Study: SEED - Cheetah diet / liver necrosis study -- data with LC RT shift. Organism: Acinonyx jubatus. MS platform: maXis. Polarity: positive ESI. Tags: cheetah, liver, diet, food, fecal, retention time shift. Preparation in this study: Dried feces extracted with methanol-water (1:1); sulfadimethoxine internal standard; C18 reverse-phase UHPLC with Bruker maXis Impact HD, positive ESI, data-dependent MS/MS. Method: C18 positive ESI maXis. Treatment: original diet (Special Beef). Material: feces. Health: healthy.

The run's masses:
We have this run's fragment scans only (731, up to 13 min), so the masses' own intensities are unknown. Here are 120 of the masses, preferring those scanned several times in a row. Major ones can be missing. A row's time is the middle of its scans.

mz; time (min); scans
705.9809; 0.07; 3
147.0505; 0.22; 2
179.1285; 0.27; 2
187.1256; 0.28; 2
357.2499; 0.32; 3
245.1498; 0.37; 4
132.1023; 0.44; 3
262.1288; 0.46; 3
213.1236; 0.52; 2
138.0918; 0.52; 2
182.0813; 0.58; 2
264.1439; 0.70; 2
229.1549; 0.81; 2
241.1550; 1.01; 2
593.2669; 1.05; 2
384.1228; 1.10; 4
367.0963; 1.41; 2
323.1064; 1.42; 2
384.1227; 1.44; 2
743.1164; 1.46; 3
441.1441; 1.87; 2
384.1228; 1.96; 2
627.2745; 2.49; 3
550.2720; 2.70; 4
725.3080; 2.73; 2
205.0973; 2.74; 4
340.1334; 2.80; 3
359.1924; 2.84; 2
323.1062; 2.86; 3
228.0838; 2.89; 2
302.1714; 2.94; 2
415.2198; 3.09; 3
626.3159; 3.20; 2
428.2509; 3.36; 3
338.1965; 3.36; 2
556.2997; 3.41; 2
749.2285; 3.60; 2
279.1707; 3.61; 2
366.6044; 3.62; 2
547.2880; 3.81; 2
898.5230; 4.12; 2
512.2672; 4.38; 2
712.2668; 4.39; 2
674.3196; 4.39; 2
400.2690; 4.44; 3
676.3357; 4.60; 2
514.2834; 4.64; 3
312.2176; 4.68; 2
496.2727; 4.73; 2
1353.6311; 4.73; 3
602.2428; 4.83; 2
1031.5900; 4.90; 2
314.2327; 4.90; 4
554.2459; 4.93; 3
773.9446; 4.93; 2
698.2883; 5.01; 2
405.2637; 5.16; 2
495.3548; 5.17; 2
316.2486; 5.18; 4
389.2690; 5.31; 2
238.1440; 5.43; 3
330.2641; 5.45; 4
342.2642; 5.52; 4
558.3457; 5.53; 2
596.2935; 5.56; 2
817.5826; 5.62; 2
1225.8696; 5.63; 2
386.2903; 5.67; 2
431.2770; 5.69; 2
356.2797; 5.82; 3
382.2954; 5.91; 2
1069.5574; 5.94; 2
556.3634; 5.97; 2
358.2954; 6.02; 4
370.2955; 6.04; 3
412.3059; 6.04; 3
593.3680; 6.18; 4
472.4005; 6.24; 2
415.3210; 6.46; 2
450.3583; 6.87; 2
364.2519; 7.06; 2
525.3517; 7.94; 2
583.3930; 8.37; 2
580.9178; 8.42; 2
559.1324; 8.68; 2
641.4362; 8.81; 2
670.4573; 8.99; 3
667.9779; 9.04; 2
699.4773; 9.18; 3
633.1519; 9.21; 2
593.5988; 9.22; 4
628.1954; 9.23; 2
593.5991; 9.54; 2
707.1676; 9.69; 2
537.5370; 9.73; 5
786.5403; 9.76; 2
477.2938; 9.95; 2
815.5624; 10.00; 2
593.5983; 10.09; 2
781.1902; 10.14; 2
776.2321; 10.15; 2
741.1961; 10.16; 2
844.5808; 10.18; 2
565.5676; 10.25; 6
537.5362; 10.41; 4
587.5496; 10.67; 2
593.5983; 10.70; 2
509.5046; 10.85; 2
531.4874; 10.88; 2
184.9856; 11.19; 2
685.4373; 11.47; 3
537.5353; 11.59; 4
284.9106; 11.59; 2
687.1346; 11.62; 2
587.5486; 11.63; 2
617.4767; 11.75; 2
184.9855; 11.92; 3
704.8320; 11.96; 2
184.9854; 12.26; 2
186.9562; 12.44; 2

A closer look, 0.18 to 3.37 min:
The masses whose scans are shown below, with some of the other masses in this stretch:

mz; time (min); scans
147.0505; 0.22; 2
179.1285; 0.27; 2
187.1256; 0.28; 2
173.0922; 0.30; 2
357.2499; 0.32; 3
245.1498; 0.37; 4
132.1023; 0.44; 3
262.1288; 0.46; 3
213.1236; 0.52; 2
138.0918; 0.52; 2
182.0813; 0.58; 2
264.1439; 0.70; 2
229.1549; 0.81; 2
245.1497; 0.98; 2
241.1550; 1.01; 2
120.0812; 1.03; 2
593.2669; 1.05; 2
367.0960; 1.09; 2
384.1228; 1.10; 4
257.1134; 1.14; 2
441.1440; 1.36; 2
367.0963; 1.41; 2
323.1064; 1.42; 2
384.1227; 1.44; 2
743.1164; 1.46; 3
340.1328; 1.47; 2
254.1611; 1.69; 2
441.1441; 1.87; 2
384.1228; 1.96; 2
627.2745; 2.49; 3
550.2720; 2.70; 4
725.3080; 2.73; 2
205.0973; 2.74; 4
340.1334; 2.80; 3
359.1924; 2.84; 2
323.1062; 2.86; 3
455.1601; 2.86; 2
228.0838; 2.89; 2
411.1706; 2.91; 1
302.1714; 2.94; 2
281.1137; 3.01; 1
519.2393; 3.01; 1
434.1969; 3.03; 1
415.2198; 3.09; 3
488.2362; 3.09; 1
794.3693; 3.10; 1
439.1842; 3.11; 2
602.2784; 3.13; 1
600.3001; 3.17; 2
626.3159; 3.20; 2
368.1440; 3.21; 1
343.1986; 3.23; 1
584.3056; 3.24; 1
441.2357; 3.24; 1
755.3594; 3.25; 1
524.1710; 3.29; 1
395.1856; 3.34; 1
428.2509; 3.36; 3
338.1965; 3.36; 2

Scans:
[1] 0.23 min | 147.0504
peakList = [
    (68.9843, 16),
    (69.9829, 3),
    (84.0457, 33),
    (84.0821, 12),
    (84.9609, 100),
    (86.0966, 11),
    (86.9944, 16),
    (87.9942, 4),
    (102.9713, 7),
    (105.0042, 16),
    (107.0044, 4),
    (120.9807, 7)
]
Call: Precursor loses C3H6 to 105.0042.

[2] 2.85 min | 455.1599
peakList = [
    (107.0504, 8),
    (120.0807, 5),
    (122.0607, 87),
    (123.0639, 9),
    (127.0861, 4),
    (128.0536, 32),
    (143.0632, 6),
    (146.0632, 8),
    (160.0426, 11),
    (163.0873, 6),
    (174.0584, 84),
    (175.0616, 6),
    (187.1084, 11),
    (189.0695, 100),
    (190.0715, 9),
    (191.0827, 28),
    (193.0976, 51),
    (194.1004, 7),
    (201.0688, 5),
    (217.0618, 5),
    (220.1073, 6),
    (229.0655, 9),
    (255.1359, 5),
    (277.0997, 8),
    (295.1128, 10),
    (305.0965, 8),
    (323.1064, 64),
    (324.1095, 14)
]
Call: Assigned ions: 174.0584 C7H12NO2S+, 122.0607 C7H8NO+. Likely formula C19H26N4O7S ([M+H]+, ion C19H27N4O7S+).
Possible structures for C19H26N4O7S [M+H]+ (probability): 10% CC(N)C(=O)NC(C(=O)NC(C(=O)O)C1NC(C(=O)O)C(C)(C)S1)c1ccc(O)cc1 (in silico); 90% other

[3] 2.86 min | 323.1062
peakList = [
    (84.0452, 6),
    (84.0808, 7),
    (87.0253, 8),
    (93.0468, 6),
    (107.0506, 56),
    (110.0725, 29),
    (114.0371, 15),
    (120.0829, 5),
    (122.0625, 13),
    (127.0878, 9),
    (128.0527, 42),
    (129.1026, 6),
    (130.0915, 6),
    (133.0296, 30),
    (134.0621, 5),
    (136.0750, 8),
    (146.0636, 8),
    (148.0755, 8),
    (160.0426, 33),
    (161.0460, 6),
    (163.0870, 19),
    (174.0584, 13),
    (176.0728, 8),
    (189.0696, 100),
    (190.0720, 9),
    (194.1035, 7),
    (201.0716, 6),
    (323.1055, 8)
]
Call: Ion formula probably C15H19N2O4S+.

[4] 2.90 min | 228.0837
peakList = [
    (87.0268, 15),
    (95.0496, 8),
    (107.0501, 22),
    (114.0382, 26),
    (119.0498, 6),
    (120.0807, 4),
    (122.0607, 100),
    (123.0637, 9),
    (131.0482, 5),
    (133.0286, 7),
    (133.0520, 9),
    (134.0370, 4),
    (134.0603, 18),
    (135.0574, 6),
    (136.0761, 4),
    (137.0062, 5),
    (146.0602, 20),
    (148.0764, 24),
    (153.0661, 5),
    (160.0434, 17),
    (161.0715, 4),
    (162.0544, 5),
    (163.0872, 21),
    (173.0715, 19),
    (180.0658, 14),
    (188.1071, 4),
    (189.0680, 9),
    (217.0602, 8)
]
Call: By mass alone: 153.0661 C7H9N2O2+.

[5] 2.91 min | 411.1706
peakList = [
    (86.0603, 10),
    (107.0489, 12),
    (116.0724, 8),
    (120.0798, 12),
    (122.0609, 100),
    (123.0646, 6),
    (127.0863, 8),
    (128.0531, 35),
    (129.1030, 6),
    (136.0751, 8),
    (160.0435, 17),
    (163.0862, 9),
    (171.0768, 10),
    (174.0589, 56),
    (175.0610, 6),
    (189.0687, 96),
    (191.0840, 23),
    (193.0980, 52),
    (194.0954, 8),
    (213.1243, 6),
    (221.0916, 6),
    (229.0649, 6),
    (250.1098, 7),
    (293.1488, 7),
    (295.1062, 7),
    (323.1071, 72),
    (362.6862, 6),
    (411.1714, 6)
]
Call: Ion formula probably C18H27N4O5S+.
Possible structures for C18H26N4O5S [M+H]+ (probability): 11% CC(N)C(=O)NC(C(=O)NCC1NC(C(=O)O)C(C)(C)S1)c1ccc(O)cc1 (in silico); 89% other

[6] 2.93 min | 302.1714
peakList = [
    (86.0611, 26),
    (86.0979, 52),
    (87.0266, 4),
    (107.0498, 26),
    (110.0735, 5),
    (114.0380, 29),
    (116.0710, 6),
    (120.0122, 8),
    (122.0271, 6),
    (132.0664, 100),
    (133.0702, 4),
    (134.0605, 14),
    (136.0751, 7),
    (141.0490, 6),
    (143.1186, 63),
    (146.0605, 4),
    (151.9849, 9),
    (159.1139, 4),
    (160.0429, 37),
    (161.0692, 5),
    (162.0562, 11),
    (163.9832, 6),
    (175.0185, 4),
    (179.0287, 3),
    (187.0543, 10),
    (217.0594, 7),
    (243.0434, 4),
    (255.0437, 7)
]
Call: Likely formula C13H23N3O5 ([M+H]+, ion C13H24N3O5+). A better scan would help confirm this.
Possible structures for C13H23N3O5 [M+H]+ (probability): 8% CC(C)CC(NC(=O)CN)C(=O)N1CC(O)CC1C(=O)O; 3% CCC(C)C(NC(=O)CN)C(=O)N1CC(O)CC1C(=O)O (in silico); 89% other

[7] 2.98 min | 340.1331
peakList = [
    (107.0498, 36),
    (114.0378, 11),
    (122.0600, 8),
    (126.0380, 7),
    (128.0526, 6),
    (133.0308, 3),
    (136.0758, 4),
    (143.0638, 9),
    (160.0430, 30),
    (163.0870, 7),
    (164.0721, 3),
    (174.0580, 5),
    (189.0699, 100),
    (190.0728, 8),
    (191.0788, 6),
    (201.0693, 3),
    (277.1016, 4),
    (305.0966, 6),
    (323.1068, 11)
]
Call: Precursor loses NH3 to 323.1068. Assigned product ions: 189.0699 C7H13N2O2S+, 160.0430 C6H10NO2S+, 107.0498 C7H7O+. Tentatively CC1(C)SC(CNC(=O)C(N)c2ccc(O)cc2)NC1C(=O)O (C15H21N3O4S, [M+H]+). Likely class: Carboxylic acids and derivatives.
Possible structures for C15H21N3O4S [M+H]+ (probability): 63% CC1(C)SC(CNC(=O)C(N)c2ccc(O)cc2)NC1C(=O)O; 37% other

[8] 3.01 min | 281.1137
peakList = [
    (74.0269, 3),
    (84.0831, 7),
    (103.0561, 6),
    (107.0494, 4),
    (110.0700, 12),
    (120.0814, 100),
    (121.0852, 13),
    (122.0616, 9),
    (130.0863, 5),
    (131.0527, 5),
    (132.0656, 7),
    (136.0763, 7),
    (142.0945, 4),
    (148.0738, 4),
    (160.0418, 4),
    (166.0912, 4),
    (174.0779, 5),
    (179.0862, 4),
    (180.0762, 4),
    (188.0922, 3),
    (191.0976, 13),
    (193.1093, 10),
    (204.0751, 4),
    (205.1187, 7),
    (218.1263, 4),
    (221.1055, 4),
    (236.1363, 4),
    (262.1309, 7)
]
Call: Ion formula probably C13H17N2O5+.
Possible structures for C13H16N2O5 [M+H]+ (probability): 23% H-phe-asp-oh, NC(Cc1ccccc1)C(=O)NC(CC(=O)O)C(=O)O; 7% Asp-Phe, NC(CC(=O)O)C(=O)NC(Cc1ccccc1)C(=O)O; 5% beta-aspartyl-phenylalanine, NC(CC(=O)NC(Cc1ccccc1)C(=O)O)C(=O)O; 4% O=C(O)NCCC(=O)NC(Cc1ccccc1)C(=O)O (in silico); 61% other

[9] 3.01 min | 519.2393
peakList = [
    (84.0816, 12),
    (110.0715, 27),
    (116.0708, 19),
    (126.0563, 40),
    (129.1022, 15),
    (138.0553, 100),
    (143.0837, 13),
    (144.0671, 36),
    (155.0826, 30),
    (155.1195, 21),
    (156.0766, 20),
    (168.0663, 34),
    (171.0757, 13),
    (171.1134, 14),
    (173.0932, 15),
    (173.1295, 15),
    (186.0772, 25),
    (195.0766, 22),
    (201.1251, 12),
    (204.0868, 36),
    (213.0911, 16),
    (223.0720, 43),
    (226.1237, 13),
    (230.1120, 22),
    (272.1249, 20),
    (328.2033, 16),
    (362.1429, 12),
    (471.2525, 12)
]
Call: By mass alone: 168.0663 C8H10NO3+, 156.0766 C6H10N3O2+, 138.0553 C7H8NO2+, 116.0708 C5H10NO2+, 110.0715 C5H8N3+.

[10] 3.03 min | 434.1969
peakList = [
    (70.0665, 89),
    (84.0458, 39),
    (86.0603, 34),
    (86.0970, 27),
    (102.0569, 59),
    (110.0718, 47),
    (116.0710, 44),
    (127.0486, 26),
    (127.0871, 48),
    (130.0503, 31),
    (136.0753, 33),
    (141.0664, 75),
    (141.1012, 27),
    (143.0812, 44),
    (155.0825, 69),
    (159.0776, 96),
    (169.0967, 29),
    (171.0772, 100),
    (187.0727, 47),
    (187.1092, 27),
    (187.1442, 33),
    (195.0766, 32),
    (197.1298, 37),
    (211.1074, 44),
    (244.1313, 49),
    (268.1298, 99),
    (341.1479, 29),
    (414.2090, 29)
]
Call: Ion formula probably C18H32N3O7S+. The call may need more than this one scan.
Possible structures for C18H31N3O7S [M+H]+ (probability): 10% CCCCCC(=O)CCSCC(NC(=O)CCC(N)C(=O)O)C(=O)NCC(=O)O (in silico); 90% other

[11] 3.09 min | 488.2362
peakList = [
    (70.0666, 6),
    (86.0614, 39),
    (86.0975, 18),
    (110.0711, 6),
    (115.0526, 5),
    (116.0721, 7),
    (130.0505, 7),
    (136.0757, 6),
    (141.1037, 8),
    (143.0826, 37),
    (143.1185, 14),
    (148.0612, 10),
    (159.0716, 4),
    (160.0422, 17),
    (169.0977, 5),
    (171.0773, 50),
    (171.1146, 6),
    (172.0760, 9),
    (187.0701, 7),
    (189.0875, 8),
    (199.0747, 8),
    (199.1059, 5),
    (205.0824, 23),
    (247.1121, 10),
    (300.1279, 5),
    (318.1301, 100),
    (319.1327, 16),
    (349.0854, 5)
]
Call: [M+H]+ of C20H33N5O9; a weak lead is CC(C)CC(NC(=O)CN)C(=O)N1CC(O)CC1C(=O)NCC(=O)NC(CCC(=O)O)C(=O)O or something close to it.
Possible structures for C20H33N5O9 [M+H]+ (probability): 22% CC(C)CC(NC(=O)CN)C(=O)N1CC(O)CC1C(=O)NCC(=O)NC(CCC(=O)O)C(=O)O; 4% CCC(C)C(NC(=O)CN)C(=O)N1CC(O)CC1C(=O)NCC(=O)NC(CCC(=O)O)C(=O)O (in silico); 74% other

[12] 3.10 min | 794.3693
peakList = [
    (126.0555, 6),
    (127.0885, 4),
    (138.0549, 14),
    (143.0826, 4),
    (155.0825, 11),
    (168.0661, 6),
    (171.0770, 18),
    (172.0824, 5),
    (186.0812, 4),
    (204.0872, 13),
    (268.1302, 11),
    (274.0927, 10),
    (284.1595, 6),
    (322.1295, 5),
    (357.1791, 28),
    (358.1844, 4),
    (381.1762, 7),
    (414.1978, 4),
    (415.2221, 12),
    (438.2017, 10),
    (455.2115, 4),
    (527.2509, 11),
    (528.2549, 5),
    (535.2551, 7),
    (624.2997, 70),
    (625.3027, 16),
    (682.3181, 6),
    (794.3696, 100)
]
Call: By mass alone: 168.0661 C8H10NO3+, 126.0555 C6H8NO2+.

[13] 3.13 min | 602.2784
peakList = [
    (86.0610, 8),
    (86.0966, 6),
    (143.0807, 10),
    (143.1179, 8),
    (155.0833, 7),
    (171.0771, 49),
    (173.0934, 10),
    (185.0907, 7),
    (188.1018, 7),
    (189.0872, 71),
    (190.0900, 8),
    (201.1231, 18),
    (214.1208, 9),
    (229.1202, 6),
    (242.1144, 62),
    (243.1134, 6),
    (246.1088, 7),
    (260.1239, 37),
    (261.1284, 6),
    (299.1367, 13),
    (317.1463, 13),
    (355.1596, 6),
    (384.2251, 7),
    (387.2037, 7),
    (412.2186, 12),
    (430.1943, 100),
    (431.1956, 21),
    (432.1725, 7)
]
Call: Likely formula C24H39N7O11 ([M+H]+, ion C24H40N7O11+). A better scan would help confirm this.

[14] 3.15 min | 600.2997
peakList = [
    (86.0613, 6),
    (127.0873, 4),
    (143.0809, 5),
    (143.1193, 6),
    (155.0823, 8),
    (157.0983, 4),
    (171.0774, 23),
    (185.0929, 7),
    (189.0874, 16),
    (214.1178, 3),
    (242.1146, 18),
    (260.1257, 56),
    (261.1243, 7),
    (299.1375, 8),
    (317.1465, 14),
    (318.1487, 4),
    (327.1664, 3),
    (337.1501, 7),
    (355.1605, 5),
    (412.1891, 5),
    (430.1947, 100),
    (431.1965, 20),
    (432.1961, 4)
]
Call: Fragments: 430.1947 C17H28N5O8+, 189.0874 C7H13N2O4+, 171.0774 C7H11N2O3+. Likely formula C25H41N7O10 ([M+H]+, ion C25H42N7O10+).

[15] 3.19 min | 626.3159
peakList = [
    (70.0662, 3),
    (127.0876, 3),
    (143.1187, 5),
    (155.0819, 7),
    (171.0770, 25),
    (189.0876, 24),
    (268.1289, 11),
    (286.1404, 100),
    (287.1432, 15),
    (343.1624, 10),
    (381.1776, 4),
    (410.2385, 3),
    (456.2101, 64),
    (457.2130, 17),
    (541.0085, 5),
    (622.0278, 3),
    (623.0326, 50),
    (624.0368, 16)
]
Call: Assigned ions: 456.2101 C19H30N5O8+, 343.1624 C14H23N4O6+, 268.1289 C12H18N3O4+, 189.0876 C7H13N2O4+, 171.0770 C7H11N2O3+, 155.0819 C7H11N2O2+. Ion formula probably C27H44N7O10+.

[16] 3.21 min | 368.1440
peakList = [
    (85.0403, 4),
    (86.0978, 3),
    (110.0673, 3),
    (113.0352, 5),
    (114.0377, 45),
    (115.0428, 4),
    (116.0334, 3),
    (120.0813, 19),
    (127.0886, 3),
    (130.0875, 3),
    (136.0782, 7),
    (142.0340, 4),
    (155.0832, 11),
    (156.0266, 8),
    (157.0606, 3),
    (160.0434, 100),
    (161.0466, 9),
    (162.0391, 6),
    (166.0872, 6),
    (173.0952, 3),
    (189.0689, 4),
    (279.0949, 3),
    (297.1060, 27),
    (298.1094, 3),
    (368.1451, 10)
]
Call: The ion is C14H23N3NaO7+. Another ion of the same compound would help confirm this. Much of the strong signal is not assigned to this ion.

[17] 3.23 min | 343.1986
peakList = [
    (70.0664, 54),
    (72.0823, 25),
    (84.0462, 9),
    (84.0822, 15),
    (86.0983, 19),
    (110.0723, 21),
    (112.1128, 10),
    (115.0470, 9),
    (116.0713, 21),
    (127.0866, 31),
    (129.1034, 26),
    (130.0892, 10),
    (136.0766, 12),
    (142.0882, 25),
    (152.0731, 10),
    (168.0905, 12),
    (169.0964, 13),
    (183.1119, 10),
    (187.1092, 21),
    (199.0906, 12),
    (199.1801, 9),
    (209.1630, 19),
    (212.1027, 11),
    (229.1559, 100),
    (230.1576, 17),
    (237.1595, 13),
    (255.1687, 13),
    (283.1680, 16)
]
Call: By mass alone: 136.0766 C8H10NO+, 116.0713 C5H10NO2+, 112.1128 C7H14N+.

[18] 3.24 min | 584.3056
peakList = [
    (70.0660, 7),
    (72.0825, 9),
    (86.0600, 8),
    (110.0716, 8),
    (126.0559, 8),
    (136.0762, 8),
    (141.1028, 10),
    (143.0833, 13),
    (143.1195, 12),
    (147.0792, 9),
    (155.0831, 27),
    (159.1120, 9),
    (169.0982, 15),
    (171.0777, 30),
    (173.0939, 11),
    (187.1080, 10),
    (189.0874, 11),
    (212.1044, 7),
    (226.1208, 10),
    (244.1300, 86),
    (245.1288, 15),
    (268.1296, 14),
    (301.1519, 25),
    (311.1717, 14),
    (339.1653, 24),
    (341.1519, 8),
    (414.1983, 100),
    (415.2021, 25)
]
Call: Ion formula probably C25H42N7O9+.

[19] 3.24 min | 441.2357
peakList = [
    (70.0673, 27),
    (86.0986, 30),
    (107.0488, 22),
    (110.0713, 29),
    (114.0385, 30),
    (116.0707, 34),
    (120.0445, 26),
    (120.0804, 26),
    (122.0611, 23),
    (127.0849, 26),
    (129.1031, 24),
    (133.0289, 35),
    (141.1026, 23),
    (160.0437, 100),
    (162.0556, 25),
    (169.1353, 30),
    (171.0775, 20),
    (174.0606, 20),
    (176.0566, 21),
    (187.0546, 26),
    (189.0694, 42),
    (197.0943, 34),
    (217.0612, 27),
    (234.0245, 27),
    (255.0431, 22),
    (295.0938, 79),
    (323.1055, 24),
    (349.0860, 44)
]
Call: By mass alone: 141.1026 C7H13N2O+, 129.1031 C6H13N2O+, 120.0804 C8H10N+, 116.0707 C5H10NO2+, 110.0713 C5H8N3+.

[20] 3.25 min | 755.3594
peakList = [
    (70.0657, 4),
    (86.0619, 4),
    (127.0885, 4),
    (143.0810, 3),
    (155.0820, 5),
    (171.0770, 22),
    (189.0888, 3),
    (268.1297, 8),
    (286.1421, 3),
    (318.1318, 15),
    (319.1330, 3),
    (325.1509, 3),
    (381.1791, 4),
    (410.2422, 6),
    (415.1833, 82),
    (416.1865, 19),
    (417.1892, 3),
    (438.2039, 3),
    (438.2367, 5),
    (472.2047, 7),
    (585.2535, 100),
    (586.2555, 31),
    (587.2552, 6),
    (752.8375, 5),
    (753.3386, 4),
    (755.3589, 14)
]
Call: Peaks explained: 318.1318 C13H16N7O3+, 171.0770 C7H11N2O3+, 155.0820 C7H11N2O2+. Ion formula probably C32H51N8O13+.

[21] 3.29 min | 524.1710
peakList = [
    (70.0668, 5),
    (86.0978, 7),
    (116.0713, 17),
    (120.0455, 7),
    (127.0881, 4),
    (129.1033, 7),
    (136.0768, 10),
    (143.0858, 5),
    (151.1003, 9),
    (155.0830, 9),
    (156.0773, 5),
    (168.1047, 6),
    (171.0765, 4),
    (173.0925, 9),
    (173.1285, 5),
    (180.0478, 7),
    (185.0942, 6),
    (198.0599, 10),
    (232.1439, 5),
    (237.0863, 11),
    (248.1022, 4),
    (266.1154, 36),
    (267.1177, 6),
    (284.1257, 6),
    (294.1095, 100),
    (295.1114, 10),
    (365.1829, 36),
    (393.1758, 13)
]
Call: By mass alone: 173.0925 C7H13N2O3+, 116.0713 C5H10NO2+.

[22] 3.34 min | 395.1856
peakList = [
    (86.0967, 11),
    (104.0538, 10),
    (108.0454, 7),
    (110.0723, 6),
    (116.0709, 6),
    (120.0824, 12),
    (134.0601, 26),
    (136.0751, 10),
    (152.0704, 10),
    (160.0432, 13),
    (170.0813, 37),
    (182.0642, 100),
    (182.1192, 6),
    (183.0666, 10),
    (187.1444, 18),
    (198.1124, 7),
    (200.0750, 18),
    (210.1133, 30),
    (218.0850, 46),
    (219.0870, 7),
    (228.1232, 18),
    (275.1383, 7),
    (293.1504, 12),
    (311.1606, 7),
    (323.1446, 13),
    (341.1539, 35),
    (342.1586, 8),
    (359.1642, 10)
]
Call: Precursor loses 3 H2O to 341.1539. By mass alone: 116.0709 C5H10NO2+, 86.0967 C5H12N+.

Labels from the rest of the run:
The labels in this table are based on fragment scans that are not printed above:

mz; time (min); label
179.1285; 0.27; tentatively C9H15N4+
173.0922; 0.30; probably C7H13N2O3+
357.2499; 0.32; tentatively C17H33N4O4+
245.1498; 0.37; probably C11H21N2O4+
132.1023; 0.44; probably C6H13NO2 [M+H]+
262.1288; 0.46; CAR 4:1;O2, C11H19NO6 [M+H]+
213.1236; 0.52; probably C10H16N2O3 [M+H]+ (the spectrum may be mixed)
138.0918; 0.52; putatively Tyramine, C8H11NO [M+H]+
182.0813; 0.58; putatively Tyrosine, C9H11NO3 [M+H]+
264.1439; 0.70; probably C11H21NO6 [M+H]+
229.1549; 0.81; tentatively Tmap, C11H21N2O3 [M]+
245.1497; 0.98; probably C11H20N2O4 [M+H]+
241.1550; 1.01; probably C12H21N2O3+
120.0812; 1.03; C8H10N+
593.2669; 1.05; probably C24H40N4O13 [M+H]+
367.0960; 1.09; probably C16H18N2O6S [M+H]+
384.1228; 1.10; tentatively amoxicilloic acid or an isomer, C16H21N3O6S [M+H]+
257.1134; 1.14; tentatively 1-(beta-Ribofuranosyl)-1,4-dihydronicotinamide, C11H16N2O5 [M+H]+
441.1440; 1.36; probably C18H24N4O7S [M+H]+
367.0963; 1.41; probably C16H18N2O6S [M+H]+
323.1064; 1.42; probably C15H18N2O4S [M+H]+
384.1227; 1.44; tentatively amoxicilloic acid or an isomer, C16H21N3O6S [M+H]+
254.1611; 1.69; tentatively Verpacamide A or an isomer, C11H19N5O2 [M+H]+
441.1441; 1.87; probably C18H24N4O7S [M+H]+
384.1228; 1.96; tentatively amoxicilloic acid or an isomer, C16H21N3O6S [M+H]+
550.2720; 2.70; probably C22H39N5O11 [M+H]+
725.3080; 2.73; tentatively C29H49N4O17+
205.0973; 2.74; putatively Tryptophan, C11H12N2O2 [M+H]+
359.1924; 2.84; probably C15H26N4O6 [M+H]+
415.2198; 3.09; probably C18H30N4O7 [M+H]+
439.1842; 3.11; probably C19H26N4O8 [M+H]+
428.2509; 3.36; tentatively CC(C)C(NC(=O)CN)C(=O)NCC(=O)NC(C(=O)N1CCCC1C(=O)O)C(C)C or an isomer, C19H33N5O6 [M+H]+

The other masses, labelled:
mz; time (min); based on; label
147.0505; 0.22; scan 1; not assigned
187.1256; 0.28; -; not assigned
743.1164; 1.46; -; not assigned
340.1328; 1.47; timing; probably [M+NH4]+ of the molecule that gives 323.1064 (C15H18N2O4S)
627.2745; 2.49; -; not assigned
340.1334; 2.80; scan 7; tentatively CC1(C)SC(CNC(=O)C(N)c2ccc(O)cc2)NC1C(=O)O, C15H21N3O4S [M+H]+
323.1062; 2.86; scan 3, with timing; probably [M+H-NH3]+ of the molecule that gives 340.1334 (tentatively CC1(C)SC(CNC(=O)C(N)c2ccc(O)cc2)NC1C(=O)O)
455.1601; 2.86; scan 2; probably C19H26N4O7S [M+H]+
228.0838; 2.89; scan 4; not assigned
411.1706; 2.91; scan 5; tentatively C18H27N4O5S+
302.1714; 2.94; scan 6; probably C13H23N3O5 [M+H]+
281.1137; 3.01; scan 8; tentatively C13H17N2O5+
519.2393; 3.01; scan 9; not assigned
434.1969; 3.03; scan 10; tentatively C18H32N3O7S+
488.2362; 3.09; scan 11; tentatively CC(C)CC(NC(=O)CN)C(=O)N1CC(O)CC1C(=O)NCC(=O)NC(CCC(=O)O)C(=O)O or an isomer, C20H33N5O9 [M+H]+
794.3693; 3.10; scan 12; not assigned
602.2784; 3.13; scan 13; probably C24H39N7O11 [M+H]+
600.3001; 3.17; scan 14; probably C25H41N7O10 [M+H]+
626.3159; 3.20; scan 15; tentatively C27H44N7O10+
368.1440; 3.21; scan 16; probably C14H23N3NaO7+ (the spectrum may be mixed)
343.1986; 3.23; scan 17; not assigned
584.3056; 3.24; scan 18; tentatively C25H42N7O9+
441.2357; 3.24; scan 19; not assigned
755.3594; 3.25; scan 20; tentatively C32H51N8O13+
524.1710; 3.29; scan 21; not assigned
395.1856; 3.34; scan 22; not assigned
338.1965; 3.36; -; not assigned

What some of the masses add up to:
- At 1.42 min, 2 masses probably come from one molecule, C15H18N2O4S: 323.1064 [M+H]+ and 340.1328 [M+NH4]+.
- At 2.80 min, 2 masses probably come from one molecule, tentatively CC1(C)SC(CNC(=O)C(N)c2ccc(O)cc2)NC1C(=O)O (C15H21N3O4S): 340.1334 [M+H]+ and 323.1062 [M+H-NH3]+.